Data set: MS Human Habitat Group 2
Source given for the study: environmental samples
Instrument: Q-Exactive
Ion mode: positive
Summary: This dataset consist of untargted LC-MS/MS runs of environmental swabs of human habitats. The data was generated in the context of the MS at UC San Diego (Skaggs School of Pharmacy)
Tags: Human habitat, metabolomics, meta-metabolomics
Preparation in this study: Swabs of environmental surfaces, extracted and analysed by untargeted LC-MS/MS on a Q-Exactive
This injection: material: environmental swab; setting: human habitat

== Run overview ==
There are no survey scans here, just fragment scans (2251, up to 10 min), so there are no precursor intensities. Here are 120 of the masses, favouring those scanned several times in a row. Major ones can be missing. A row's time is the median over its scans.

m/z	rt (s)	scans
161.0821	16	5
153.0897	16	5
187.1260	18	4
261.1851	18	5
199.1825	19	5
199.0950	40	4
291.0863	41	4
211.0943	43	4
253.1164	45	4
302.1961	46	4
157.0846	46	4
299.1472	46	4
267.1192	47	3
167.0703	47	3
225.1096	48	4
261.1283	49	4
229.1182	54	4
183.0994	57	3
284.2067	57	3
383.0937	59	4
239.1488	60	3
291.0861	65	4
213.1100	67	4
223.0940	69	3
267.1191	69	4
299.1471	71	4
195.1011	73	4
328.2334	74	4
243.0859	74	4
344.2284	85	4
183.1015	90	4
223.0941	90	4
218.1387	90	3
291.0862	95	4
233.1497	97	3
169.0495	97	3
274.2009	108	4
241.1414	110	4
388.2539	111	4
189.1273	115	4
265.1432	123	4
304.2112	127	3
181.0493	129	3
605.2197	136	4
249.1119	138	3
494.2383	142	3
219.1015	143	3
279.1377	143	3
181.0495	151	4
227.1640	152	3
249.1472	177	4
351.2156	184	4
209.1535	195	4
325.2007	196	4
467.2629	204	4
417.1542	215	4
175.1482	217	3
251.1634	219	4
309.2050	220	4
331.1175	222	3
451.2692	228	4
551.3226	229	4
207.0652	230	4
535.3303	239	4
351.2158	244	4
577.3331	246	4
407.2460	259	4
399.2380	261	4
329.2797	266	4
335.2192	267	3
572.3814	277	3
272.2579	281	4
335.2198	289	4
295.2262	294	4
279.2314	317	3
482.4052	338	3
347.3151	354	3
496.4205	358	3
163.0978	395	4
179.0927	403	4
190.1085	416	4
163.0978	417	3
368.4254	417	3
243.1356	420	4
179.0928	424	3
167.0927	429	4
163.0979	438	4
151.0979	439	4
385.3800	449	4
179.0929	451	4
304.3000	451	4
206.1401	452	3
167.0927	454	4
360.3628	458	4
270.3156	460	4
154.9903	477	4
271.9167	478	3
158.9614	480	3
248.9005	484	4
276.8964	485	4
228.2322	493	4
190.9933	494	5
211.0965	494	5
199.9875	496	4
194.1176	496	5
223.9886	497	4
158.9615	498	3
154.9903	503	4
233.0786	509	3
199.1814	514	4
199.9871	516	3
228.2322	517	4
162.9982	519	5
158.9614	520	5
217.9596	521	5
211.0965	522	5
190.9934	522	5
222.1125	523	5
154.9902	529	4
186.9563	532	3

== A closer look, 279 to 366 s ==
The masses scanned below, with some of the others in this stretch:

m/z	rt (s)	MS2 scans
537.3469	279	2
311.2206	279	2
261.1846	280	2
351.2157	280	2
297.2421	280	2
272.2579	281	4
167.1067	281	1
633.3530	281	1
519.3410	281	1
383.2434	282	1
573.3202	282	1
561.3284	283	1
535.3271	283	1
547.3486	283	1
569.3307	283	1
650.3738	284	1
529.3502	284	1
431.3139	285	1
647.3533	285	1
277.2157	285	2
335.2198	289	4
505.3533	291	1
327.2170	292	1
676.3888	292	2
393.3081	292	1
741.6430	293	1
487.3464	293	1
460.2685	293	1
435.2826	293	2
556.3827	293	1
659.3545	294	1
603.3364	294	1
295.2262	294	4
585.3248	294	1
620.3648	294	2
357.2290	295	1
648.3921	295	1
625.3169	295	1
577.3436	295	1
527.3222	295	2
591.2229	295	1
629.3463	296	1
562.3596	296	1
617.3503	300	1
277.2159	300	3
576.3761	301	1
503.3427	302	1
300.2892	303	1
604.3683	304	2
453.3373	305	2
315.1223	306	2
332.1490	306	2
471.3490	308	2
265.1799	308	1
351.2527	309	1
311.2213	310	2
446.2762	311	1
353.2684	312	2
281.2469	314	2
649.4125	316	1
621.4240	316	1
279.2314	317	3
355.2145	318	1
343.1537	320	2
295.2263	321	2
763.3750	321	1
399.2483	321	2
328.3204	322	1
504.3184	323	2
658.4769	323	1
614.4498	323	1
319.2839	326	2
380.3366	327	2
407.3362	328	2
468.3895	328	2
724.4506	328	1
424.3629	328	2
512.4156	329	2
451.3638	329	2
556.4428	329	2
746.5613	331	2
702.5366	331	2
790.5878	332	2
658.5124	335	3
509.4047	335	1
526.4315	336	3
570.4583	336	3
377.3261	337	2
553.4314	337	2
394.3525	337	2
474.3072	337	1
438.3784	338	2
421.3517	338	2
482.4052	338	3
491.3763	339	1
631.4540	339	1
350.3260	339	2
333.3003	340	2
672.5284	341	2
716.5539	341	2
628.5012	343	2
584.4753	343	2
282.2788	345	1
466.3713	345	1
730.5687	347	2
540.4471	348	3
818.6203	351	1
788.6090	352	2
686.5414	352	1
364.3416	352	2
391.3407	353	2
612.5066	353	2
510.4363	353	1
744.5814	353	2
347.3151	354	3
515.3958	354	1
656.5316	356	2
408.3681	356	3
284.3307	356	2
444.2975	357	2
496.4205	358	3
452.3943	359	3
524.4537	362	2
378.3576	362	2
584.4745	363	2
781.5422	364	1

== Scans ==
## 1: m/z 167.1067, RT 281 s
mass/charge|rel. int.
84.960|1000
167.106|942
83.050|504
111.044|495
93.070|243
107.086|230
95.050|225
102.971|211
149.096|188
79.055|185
C10H15O2+; most likely C10H14O2 as [M+H]+. No structure assigned. (p = 0.86).
Annotated peaks:
  79.055 = C6H7+ (C4H8O2 lost)
  83.050 = C5H7O+ (C5H8O lost)
  93.070 = C7H9+ (C3H6O2 lost)
  95.050 = C6H7O+ (C4H8O lost)
  107.086 = C8H11+ (C2H4O2 lost)
  111.044 = C6H7O2+ (C4H8 lost)
  167.106 = precursor

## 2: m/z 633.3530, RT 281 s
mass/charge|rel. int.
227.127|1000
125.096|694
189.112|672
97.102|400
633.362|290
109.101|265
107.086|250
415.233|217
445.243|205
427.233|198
Low-mass fragments fit 109.101 C8H13+, 107.086 C8H11+, 97.102 C7H13+.

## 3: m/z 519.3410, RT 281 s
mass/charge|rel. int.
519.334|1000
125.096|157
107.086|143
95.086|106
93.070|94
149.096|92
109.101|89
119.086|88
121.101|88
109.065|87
Low-mass fragments fit 119.086 C9H11+, 109.101 C8H13+, 109.065 C7H9O+, 107.086 C8H11+, 95.086 C7H11+, 93.070 C7H9+. Candidate ion formulas, none certain: C29H47N2O6+ 0.10.

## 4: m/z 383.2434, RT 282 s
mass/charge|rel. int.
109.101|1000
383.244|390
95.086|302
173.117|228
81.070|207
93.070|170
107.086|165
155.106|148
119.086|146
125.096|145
Tentative composition C21H35O6+. (p = 0.73).
Annotated peaks:
  81.070 = C6H9+
  93.070 = C7H9+
  95.086 = C7H11+
  107.086 = C8H11+
  109.101 = C8H13+
  119.086 = C9H11+
  155.106 = C9H15O2+
  173.117 = C9H17O3+
  383.244 = precursor

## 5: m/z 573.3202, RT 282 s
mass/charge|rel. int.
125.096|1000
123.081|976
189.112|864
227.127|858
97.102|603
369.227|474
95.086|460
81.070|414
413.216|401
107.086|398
Candidate ion formulas, none certain: C36H45O6+ 0.63; C28H49N2O8S+ 0.31. Under C36H45O6+: fragments: 369.227 C20H33O6+, 227.127 C12H19O4+, 189.112 C9H17O4+, 107.086 C8H11+, 97.102 C7H13+, 95.086 C7H11+, 81.070 C6H9+.

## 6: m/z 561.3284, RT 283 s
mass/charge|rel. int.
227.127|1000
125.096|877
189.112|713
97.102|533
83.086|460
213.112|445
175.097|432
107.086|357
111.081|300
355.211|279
Tentative composition C28H49O11+.
Annotated peaks:
  83.086 = C6H11+
  97.102 = C7H13+
  107.086 = C8H11+
  111.081 = C7H11O+
  175.097 = C8H15O4+
  189.112 = C9H17O4+
  213.112 = C11H17O4+
  227.127 = C12H19O4+
  355.211 = C19H31O6+

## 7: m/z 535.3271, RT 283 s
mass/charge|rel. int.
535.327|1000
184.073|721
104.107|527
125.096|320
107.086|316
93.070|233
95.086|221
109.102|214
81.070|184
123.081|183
Low-mass fragments fit 109.102 C8H13+, 107.086 C8H11+, 104.107 C5H14NO+, 95.086 C7H11+, 93.070 C7H9+, 81.070 C6H9+. Possible markers: 104.107 (choline). Candidate ion formulas, none certain: C31H43N4O4+ 0.13.

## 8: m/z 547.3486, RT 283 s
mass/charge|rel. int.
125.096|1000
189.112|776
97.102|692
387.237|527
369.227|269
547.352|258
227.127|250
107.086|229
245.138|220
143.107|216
C28H51O10+; most likely C28H50O10 as [M+H]+. No structure assigned. (p = 0.85).
Annotated peaks:
  97.102 = C7H13+
  107.086 = C8H11+
  143.107 = C8H15O2+
  189.112 = C9H17O4+
  227.127 = C12H19O4+
  245.138 = C12H21O5+
  369.227 = C20H33O6+ (C8H18O4 lost)
  387.237 = C20H35O7+ (C8H16O3 lost)
  547.352 = precursor

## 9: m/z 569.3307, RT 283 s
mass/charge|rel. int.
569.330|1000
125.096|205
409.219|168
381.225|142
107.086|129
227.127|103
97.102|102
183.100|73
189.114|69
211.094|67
Elutes with scan 8, and together they fit one molecule, C28H50O10, as [M+H]+ there and [M+Na]+ here. So this ion is probably C28H50NaO10+.
Annotated peaks:
  97.102 = C7H13+
  107.086 = C8H11+
  183.100 = C8H16NaO3+
  211.094 = C9H16NaO4+
  227.127 = C12H19O4+
  381.225 = C19H34NaO6+ (C9H16O4 lost)
  409.219 = C20H34NaO7+ (C8H16O3 lost)
  569.330 = precursor

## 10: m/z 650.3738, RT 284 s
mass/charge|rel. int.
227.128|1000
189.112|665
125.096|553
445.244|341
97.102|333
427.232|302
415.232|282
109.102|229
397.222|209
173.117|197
Tentative composition C31H56NO13+.
Annotated peaks:
  97.102 = C7H13+
  109.102 = C8H13+
  173.117 = C9H17O3+
  189.112 = C9H17O4+
  227.128 = C12H19O4+
  397.222 = C21H33O7+
  415.232 = C21H35O8+
  427.232 = C22H35O8+
  445.244 = C22H37O9+

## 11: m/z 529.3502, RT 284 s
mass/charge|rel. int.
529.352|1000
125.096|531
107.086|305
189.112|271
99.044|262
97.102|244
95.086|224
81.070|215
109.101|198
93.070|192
Low-mass fragments fit 109.101 C8H13+, 107.086 C8H11+, 99.044 C5H7O2+, 97.102 C7H13+, 95.086 C7H11+, 93.070 C7H9+, 81.070 C6H9+. Candidate ion formulas, none certain: C32H49O6+ 0.28. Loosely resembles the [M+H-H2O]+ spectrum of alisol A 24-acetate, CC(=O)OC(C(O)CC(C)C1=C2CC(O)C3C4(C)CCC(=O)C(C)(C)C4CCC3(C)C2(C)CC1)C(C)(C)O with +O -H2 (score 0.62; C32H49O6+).

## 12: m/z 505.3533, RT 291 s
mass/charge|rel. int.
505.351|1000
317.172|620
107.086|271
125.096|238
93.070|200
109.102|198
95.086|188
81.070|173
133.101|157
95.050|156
Low-mass fragments fit 109.102 C8H13+, 107.086 C8H11+, 95.086 C7H11+, 95.050 C6H7O+, 93.070 C7H9+, 81.070 C6H9+.

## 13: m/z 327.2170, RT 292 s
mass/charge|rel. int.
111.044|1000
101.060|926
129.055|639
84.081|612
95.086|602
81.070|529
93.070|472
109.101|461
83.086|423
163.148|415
Low-mass fragments fit 163.148 C12H19+, 129.055 C6H9O3+, 111.044 C6H7O2+, 109.101 C8H13+, 101.060 C5H9O2+, 95.086 C7H11+, 93.070 C7H9+, 84.081 C5H10N+, 83.086 C6H11+, 81.070 C6H9+. Possible markers: 84.081 (lysine or pipecolate immonium).

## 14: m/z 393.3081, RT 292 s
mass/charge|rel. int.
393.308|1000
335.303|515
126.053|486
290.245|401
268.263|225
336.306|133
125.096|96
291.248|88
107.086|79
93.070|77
[M+Na]+ of C21H42N2O3; a weak lead is Myristamidopropyl betaine, CCCCCCCCCCCCCC(=O)NCCC[N+](C)(C)CC(=O)[O-] or something close to it. This scan alone may not settle the call. (p = 0.61).
Annotated peaks:
  93.070 = C7H9+
  107.086 = C8H11+
  126.053 = C4H9NNaO2+
  268.263 = C17H34NO+ (C4H8NNaO2 lost)
  290.245 = C17H33NNaO+ (C4H9NO2 lost)
  335.303 = C19H40N2NaO+ (C2H2O2 lost)
  393.308 = precursor

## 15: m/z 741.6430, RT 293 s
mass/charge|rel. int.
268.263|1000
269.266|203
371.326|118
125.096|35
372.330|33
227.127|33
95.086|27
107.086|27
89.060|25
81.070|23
Tentative composition C42H85N4O6+. (p = 0.81).
Annotated peaks:
  268.263 = C17H34NO+
  371.326 = C21H43N2O3+

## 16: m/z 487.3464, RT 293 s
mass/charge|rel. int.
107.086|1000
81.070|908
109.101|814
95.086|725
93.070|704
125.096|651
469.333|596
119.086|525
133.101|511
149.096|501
Low-mass fragments fit 119.086 C9H11+, 109.101 C8H13+, 107.086 C8H11+, 95.086 C7H11+, 93.070 C7H9+, 81.070 C6H9+. Candidate ion formulas, none certain: C27H51O5S+ 0.13.

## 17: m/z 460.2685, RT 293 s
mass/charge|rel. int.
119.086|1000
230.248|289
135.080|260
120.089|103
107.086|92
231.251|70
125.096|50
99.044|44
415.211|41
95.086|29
Tentative composition C26H38NO6+. This scan alone may not settle the call. (p = 0.71).
Annotated peaks:
  99.044 = C5H7O2+
  107.086 = C8H11+
  119.086 = C9H11+
  230.248 = C14H32NO+
  415.211 = C24H31O6+ (C2H7N lost)

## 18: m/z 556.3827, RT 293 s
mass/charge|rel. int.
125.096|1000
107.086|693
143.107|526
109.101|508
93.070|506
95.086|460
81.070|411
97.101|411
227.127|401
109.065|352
Tentative composition C30H54NO8+. This ion alone may not settle the call. (p = 0.72).
Annotated peaks:
  81.070 = C6H9+
  93.070 = C7H9+
  95.086 = C7H11+
  97.101 = C7H13+
  107.086 = C8H11+
  109.065 = C7H9O+
  109.101 = C8H13+
  143.107 = C8H15O2+
  227.127 = C12H19O4+

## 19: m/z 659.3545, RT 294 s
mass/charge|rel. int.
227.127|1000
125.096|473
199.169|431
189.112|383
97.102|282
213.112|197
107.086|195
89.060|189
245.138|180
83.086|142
Low-mass fragments fit 107.086 C8H11+, 97.102 C7H13+, 89.060 C4H9O2+, 83.086 C6H11+. Possible markers: 89.060 (polyethylene glycol unit). Candidate ion formulas, none certain: C33H56O11P+ 0.22; C38H52NaO8+ 0.13.

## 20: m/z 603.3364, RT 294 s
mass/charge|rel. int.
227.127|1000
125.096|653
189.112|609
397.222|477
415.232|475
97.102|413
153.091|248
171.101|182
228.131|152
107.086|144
Tentative composition C30H51O12+.
Annotated peaks:
  97.102 = C7H13+
  107.086 = C8H11+
  153.091 = C9H13O2+
  171.101 = C9H15O3+
  189.112 = C9H17O4+
  227.127 = C12H19O4+
  397.222 = C21H33O7+
  415.232 = C21H35O8+ (C9H16O4 lost)

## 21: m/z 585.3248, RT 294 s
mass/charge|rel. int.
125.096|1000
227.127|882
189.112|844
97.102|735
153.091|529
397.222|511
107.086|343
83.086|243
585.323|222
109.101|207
Tentative composition C30H49O11+.
Annotated peaks:
  83.086 = C6H11+
  97.102 = C7H13+
  107.086 = C8H11+
  109.101 = C8H13+
  153.091 = C9H13O2+
  189.112 = C9H17O4+
  227.127 = C12H19O4+
  397.222 = C21H33O7+ (C9H16O4 lost)
  585.323 = precursor

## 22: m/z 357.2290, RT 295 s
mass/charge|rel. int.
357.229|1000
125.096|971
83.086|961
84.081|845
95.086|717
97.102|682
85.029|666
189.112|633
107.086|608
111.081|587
Low-mass fragments fit 111.081 C7H11O+, 107.086 C8H11+, 97.102 C7H13+, 95.086 C7H11+, 85.029 C4H5O2+, 84.081 C5H10N+, 83.086 C6H11+. Possible markers: 84.081 (lysine or pipecolate immonium).

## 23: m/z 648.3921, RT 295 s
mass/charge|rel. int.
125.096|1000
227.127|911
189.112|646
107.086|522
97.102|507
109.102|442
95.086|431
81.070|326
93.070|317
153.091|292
Tentative composition C32H58NO12+. (p = 0.52).
Annotated peaks:
  81.070 = C6H9+
  93.070 = C7H9+
  95.086 = C7H11+
  97.102 = C7H13+
  107.086 = C8H11+
  109.102 = C8H13+
  153.091 = C9H13O2+
  189.112 = C9H17O4+
  227.127 = C12H19O4+

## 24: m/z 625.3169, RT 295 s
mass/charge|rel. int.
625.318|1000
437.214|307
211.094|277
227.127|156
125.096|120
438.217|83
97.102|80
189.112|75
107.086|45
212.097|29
Tentative composition C30H50NaO12+.
Annotated peaks:
  97.102 = C7H13+
  107.086 = C8H11+
  189.112 = C9H17O4+
  211.094 = C9H16NaO4+
  227.127 = C12H19O4+
  437.214 = C21H34NaO8+ (C9H16O4 lost)
  625.318 = precursor

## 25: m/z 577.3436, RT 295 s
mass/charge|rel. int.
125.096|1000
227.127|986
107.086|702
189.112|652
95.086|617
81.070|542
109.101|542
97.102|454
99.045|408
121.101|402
Low-mass fragments fit 109.101 C8H13+, 107.086 C8H11+, 99.045 C5H7O2+, 97.102 C7H13+, 95.086 C7H11+, 81.070 C6H9+. Candidate ion formulas, none certain: C36H50O4P+ 0.31; C25H53O14+ 0.23.

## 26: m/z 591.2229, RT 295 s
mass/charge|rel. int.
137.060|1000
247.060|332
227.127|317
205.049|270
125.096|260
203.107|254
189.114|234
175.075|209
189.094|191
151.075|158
Unknown.

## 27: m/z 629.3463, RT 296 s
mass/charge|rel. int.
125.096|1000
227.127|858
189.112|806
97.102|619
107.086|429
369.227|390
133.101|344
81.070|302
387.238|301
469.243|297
Low-mass fragments fit 107.086 C8H11+, 97.102 C7H13+, 81.070 C6H9+.

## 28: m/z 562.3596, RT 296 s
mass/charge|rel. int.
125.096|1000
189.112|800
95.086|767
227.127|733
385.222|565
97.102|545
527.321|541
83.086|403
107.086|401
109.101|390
Tentative composition C28H52NO10+.
Annotated peaks:
  83.086 = C6H11+
  95.086 = C7H11+
  97.102 = C7H13+
  107.086 = C8H11+
  109.101 = C8H13+
  189.112 = C9H17O4+
  227.127 = C12H19O4+
  385.222 = C20H33O7+ (C8H19NO3 lost)
  527.321 = C28H47O9+ (H2O + NH3 lost)

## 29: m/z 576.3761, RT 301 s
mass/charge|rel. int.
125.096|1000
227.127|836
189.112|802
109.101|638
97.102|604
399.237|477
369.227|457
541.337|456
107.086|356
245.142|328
The ion is C29H54NO10+. (p = 0.96).
Annotated peaks:
  97.102 = C7H13+
  107.086 = C8H11+
  109.101 = C8H13+
  189.112 = C9H17O4+
  227.127 = C12H19O4+
  245.142 = C15H19NO2+•
  369.227 = C20H33O6+
  399.237 = C21H35O7+ (C8H19NO3 lost)
  541.337 = C29H49O9+ (H2O + NH3 lost)

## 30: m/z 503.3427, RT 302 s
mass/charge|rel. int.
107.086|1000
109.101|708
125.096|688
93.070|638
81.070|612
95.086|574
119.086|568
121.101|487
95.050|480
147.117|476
Low-mass fragments fit 147.117 C11H15+, 119.086 C9H11+, 109.101 C8H13+, 107.086 C8H11+, 95.086 C7H11+, 95.050 C6H7O+, 93.070 C7H9+, 81.070 C6H9+.

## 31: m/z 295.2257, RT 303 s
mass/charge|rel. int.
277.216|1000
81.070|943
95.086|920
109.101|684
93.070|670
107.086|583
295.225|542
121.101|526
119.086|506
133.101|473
Level 3: C18H30O3 | [M+H]+ | FA 18:3;O or isomer.
Annotated peaks:
  81.070 = C6H9+
  93.070 = C7H9+
  95.086 = C7H11+
  107.086 = C8H11+ (C10H20O3 lost)
  109.101 = C8H13+ (C10H18O3 lost)
  119.086 = C9H11+ (C9H20O3 lost)
  277.216 = C18H29O2+ (H2O lost)
  295.225 = precursor

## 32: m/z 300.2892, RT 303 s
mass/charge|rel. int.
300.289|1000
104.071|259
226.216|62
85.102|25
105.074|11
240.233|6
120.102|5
The ion is C18H38NO2+. (p = 1.00). Likely class: Carboxylic acids and derivatives.
Annotated peaks:
  85.102 = C6H13+
  104.071 = C4H10NO2+ (C14H28 lost)
  226.216 = C14H28NO+ (C4H10O lost)
  300.289 = precursor

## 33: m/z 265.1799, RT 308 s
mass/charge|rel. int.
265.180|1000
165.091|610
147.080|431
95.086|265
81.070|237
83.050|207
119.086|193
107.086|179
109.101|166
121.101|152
The ion is C16H25O3+. (p = 1.00).
Annotated peaks:
  81.070 = C6H9+ (C10H16O3 lost)
  83.050 = C5H7O+ (C11H18O2 lost)
  95.086 = C7H11+ (C9H14O3 lost)
  107.086 = C8H11+ (C8H14O3 lost)
  109.101 = C8H13+ (C8H12O3 lost)
  119.086 = C9H11+ (C7H14O3 lost)
  147.080 = C10H11O+ (C6H14O2 lost)
  165.091 = C10H13O2+ (C6H12O lost)
  265.180 = precursor

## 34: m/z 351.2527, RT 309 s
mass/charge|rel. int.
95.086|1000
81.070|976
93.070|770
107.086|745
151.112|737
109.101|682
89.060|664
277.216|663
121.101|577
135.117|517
Level 3: related to FA 18:3;O, with +C3H4O (+56.0262 Da). Ion C21H35O4+, neutral C21H34O4. The formula is firmer than the structure.
Annotated peaks:
  81.070 = C6H9+
  93.070 = C7H9+
  95.086 = C7H11+
  107.086 = C8H11+
  109.101 = C8H13+
  135.117 = C10H15+
  151.112 = C10H15O+
  277.216 = C18H29O2+ (C3H6O2 lost)

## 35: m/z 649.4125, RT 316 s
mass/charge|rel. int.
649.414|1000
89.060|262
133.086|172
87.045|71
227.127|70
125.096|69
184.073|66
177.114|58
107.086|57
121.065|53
Low-mass fragments fit 121.065 C8H9O+, 107.086 C8H11+, 89.060 C4H9O2+, 87.045 C4H7O2+. Possible markers: 89.060 (polyethylene glycol unit).

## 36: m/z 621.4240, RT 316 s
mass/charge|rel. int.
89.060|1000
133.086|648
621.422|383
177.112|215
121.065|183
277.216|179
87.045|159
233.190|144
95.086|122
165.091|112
Low-mass fragments fit 121.065 C8H9O+, 95.086 C7H11+, 89.060 C4H9O2+, 87.045 C4H7O2+. Possible markers: 89.060 (polyethylene glycol unit).

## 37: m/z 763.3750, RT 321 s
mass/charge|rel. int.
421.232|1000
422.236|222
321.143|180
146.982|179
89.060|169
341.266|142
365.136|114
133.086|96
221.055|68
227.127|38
Low-mass fragments fit 89.060 C4H9O2+. Possible markers: 89.060 (polyethylene glycol unit).

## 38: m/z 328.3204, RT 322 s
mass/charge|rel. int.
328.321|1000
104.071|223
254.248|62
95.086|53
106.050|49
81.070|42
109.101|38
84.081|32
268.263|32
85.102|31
C20H42NO2+; most likely C20H41NO2 as [M+H]+. No structure assigned. (p = 0.72).
Annotated peaks:
  81.070 = C6H9+
  84.081 = C5H10N+
  85.102 = C6H13+
  95.086 = C7H11+
  104.071 = C4H10NO2+
  109.101 = C8H13+
  254.248 = C16H32NO+ (C4H10O lost)
  268.263 = C17H34NO+ (C3H8O lost)
  328.321 = precursor

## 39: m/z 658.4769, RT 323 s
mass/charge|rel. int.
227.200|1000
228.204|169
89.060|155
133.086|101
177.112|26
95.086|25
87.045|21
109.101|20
[M+NH4]+ of C32H64O12; a weak lead is CCCCCCCCCCCC(=O)OCCOCCOCCOCCOCCOCCOCCOCCOCCOCCO or something close to it. (p = 0.69).
Annotated peaks:
  89.060 = C4H9O2+
  227.200 = C14H27O2+

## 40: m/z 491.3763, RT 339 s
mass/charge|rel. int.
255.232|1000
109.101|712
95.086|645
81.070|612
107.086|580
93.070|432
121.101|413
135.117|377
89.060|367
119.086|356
Low-mass fragments fit 135.117 C10H15+, 119.086 C9H11+, 109.101 C8H13+, 107.086 C8H11+, 95.086 C7H11+, 93.070 C7H9+, 89.060 C4H9O2+, 81.070 C6H9+. Possible markers: 89.060 (polyethylene glycol unit).

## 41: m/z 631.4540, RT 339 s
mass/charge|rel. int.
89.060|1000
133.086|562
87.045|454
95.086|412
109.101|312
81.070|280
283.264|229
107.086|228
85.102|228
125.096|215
Low-mass fragments fit 109.101 C8H13+, 107.086 C8H11+, 95.086 C7H11+, 89.060 C4H9O2+, 87.045 C4H7O2+, 85.102 C6H13+, 81.070 C6H9+. Possible markers: 89.060 (polyethylene glycol unit).

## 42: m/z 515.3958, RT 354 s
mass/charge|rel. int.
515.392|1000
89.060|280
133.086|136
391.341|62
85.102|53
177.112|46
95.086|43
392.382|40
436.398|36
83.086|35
Low-mass fragments fit 95.086 C7H11+, 89.060 C4H9O2+, 85.102 C6H13+, 83.086 C6H11+. Possible markers: 89.060 (polyethylene glycol unit). Candidate ion formulas, none certain: C29H55O7+ 0.14.

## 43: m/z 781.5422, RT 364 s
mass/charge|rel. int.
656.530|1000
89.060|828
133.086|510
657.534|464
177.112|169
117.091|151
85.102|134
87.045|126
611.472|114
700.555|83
Low-mass fragments fit 117.091 C6H13O2+, 89.060 C4H9O2+, 87.045 C4H7O2+, 85.102 C6H13+. Possible markers: 89.060 (polyethylene glycol unit).

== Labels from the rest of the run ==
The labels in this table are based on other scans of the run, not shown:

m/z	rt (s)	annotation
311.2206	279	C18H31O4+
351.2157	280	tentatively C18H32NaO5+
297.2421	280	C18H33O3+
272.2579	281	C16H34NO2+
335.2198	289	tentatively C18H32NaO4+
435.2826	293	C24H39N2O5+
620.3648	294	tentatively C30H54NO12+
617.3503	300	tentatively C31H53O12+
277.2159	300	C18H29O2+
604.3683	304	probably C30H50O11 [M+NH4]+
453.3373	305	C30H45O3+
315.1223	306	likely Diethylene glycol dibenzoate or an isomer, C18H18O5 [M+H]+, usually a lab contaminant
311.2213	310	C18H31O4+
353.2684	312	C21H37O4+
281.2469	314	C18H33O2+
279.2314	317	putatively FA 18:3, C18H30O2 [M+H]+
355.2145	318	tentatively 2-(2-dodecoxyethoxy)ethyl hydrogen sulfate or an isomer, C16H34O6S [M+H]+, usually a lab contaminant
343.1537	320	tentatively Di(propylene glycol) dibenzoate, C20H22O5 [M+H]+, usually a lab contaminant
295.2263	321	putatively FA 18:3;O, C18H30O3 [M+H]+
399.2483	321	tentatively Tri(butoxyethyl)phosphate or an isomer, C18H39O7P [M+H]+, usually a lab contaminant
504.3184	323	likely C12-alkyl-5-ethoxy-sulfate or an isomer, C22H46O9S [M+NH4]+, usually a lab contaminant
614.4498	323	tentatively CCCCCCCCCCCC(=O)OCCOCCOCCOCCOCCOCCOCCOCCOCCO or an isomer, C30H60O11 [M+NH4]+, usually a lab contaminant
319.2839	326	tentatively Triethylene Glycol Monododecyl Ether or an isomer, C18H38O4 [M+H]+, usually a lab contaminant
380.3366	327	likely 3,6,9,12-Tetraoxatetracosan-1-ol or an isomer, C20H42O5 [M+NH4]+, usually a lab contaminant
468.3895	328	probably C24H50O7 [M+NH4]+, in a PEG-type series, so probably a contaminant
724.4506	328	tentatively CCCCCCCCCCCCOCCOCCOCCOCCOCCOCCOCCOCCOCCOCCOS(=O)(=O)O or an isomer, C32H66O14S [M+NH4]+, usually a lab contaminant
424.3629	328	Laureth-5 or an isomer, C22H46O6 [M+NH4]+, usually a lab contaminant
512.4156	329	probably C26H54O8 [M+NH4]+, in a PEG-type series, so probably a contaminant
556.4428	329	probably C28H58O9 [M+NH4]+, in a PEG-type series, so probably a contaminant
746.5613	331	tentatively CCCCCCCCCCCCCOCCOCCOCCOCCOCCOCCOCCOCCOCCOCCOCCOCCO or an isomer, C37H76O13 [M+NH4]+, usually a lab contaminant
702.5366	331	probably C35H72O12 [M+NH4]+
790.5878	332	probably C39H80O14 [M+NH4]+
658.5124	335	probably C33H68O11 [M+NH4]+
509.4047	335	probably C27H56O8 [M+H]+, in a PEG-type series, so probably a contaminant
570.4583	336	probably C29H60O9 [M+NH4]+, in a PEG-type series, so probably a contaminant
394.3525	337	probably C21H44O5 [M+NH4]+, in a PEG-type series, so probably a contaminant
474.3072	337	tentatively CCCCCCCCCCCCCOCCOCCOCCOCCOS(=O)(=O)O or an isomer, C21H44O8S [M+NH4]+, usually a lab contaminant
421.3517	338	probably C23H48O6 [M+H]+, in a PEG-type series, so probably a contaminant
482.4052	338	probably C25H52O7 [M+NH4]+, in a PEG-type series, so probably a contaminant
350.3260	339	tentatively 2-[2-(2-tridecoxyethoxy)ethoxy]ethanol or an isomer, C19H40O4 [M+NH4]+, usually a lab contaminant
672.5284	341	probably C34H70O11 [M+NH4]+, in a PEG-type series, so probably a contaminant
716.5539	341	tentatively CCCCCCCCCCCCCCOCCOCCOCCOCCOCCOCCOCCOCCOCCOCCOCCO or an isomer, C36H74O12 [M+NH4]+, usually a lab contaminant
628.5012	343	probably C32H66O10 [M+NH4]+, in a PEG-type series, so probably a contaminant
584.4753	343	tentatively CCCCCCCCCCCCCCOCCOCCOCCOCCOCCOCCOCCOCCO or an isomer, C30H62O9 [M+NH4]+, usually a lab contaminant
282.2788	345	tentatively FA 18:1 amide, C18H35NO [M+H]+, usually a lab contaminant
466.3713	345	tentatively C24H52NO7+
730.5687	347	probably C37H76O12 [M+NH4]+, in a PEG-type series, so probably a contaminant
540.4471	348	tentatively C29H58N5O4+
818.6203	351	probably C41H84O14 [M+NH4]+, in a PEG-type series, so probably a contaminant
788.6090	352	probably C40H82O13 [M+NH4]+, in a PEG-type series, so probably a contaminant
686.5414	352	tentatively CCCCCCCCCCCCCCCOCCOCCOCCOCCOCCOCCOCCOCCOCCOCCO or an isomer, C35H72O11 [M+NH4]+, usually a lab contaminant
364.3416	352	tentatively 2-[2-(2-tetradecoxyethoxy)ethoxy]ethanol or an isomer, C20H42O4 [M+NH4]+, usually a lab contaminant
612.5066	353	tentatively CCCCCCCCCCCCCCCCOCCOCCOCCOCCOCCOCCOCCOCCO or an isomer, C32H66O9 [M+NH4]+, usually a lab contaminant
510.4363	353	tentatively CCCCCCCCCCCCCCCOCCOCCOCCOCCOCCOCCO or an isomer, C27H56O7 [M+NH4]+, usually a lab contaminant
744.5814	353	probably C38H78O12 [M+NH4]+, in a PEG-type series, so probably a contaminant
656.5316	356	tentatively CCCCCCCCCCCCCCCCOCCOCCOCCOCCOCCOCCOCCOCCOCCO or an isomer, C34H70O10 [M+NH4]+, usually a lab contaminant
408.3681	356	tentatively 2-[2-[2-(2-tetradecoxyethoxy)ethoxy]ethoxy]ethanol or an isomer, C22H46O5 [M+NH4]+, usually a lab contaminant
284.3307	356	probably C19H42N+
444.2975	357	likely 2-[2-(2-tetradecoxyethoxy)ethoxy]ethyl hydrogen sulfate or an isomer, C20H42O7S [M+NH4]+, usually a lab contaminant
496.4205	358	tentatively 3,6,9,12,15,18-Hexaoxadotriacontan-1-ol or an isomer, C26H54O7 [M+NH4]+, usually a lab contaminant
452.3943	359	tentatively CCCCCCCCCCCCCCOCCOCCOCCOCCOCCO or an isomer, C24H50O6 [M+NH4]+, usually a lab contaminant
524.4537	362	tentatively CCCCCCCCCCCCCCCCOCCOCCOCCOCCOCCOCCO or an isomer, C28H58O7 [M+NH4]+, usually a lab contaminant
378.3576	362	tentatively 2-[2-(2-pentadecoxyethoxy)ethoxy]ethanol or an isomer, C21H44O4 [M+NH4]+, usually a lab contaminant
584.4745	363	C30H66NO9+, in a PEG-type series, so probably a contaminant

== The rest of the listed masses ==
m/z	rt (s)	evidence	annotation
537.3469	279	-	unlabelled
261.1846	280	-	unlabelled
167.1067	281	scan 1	probably C10H14O2 [M+H]+
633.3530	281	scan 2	unlabelled
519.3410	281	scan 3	unlabelled
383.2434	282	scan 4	tentatively C21H35O6+
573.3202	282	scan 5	unlabelled
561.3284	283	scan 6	tentatively C28H49O11+
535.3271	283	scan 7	unlabelled
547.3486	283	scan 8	probably C28H50O10 [M+H]+
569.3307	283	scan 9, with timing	probably [M+Na]+ of the molecule that gives 547.3486 (C28H50O10)
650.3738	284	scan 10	tentatively C31H56NO13+
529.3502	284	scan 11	unlabelled
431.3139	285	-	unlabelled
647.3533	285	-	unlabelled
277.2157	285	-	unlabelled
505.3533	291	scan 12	unlabelled
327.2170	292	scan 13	unlabelled
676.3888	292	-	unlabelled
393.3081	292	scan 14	tentatively Myristamidopropyl betaine or an isomer, C21H42N2O3 [M+Na]+, usually a lab contaminant
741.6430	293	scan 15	tentatively C42H85N4O6+
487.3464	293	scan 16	unlabelled
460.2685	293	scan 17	tentatively C26H38NO6+
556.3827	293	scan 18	tentatively C30H54NO8+
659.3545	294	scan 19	unlabelled
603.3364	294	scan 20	tentatively C30H51O12+
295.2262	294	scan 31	tentatively FA 18:3;O or an isomer, C18H30O3 [M+H]+
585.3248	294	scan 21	tentatively C30H49O11+
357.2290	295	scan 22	unlabelled
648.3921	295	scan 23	tentatively C32H58NO12+
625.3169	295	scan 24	tentatively C30H50NaO12+
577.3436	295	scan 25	unlabelled
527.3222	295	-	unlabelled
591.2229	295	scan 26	unlabelled
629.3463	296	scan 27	unlabelled
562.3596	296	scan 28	tentatively C28H52NO10+
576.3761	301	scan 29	C29H54NO10+
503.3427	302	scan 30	unlabelled
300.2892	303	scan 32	C18H38NO2+
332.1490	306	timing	probably [M+NH4]+ of the molecule that gives 315.1223 (likely Diethylene glycol dibenzoate or an isomer), usually a lab contaminant
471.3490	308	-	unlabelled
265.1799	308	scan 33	C16H25O3+
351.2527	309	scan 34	C21H35O4+
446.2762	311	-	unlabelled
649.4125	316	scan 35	unlabelled
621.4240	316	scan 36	unlabelled
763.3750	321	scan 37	unlabelled
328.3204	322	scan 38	probably C20H41NO2 [M+H]+
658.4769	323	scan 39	tentatively CCCCCCCCCCCC(=O)OCCOCCOCCOCCOCCOCCOCCOCCOCCOCCO or an isomer, C32H64O12 [M+NH4]+, usually a lab contaminant
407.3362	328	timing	probably [M+H]+ of the molecule that gives 424.3629 (Laureth-5 or an isomer), usually a lab contaminant
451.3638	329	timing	probably [M+H]+ of the molecule that gives 468.3895 (C24H50O7), in a PEG-type series, so probably a contaminant
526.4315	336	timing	probably [M+NH4]+ of the molecule that gives 509.4047 (C27H56O8), in a PEG-type series, so probably a contaminant
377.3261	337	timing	probably [M+H]+ of the molecule that gives 394.3525 (C21H44O5), in a PEG-type series, so probably a contaminant
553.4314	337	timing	probably [M+H]+ of the molecule that gives 570.4583 (C29H60O9), in a PEG-type series, so probably a contaminant
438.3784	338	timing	probably [M+NH4]+ of the molecule that gives 421.3517 (C23H48O6), in a PEG-type series, so probably a contaminant
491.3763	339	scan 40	unlabelled
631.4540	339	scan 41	unlabelled
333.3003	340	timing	probably [M+H]+ of the molecule that gives 350.3260 (tentatively 2-[2-(2-tridecoxyethoxy)ethoxy]ethanol or an isomer), usually a lab contaminant
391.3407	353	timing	probably [M+H]+ of the molecule that gives 408.3681 (C22H46O5), usually a lab contaminant
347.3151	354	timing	probably [M+H]+ of the molecule that gives 364.3416 (tentatively 2-[2-(2-tetradecoxyethoxy)ethoxy]ethanol or an isomer), usually a lab contaminant
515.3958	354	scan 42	unlabelled
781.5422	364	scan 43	unlabelled

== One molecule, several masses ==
- At 283 s, 2 masses probably come from one molecule, C28H50O10: 547.3486 [M+H]+ and 569.3307 [M+Na]+.
- At 306 s, 2 masses probably come from one molecule, likely Diethylene glycol dibenzoate or an isomer (C18H18O5), usually a lab contaminant: 315.1223 [M+H]+ and 332.1490 [M+NH4]+.
- At 328 s, 2 masses probably come from one molecule, C24H50O7, in a PEG-type series, so probably a contaminant: 468.3895 [M+NH4]+ and 451.3638 [M+H]+.
- At 328 s, 2 masses probably come from one molecule, Laureth-5 or an isomer (C22H46O6), usually a lab contaminant: 424.3629 [M+NH4]+ and 407.3362 [M+H]+.
- At 335 s, 2 masses probably come from one molecule, C27H56O8, in a PEG-type series, so probably a contaminant: 509.4047 [M+H]+ and 526.4315 [M+NH4]+.
- At 336 s, 2 masses probably come from one molecule, C29H60O9, in a PEG-type series, so probably a contaminant: 570.4583 [M+NH4]+ and 553.4314 [M+H]+.
- At 337 s, 2 masses probably come from one molecule, C21H44O5, in a PEG-type series, so probably a contaminant: 394.3525 [M+NH4]+ and 377.3261 [M+H]+.
- At 338 s, 2 masses probably come from one molecule, C23H48O6, in a PEG-type series, so probably a contaminant: 421.3517 [M+H]+ and 438.3784 [M+NH4]+.
- At 339 s, 2 masses probably come from one molecule, tentatively 2-[2-(2-tridecoxyethoxy)ethoxy]ethanol or an isomer (C19H40O4), usually a lab contaminant: 350.3260 [M+NH4]+ and 333.3003 [M+H]+.
- At 352 s, 2 masses probably come from one molecule, tentatively 2-[2-(2-tetradecoxyethoxy)ethoxy]ethanol or an isomer (C20H42O4), usually a lab contaminant: 364.3416 [M+NH4]+ and 347.3151 [M+H]+.
- At 356 s, 2 masses probably come from one molecule, tentatively 2-[2-[2-(2-tetradecoxyethoxy)ethoxy]ethoxy]ethanol or an isomer (C22H46O5), usually a lab contaminant: 408.3681 [M+NH4]+ and 391.3407 [M+H]+.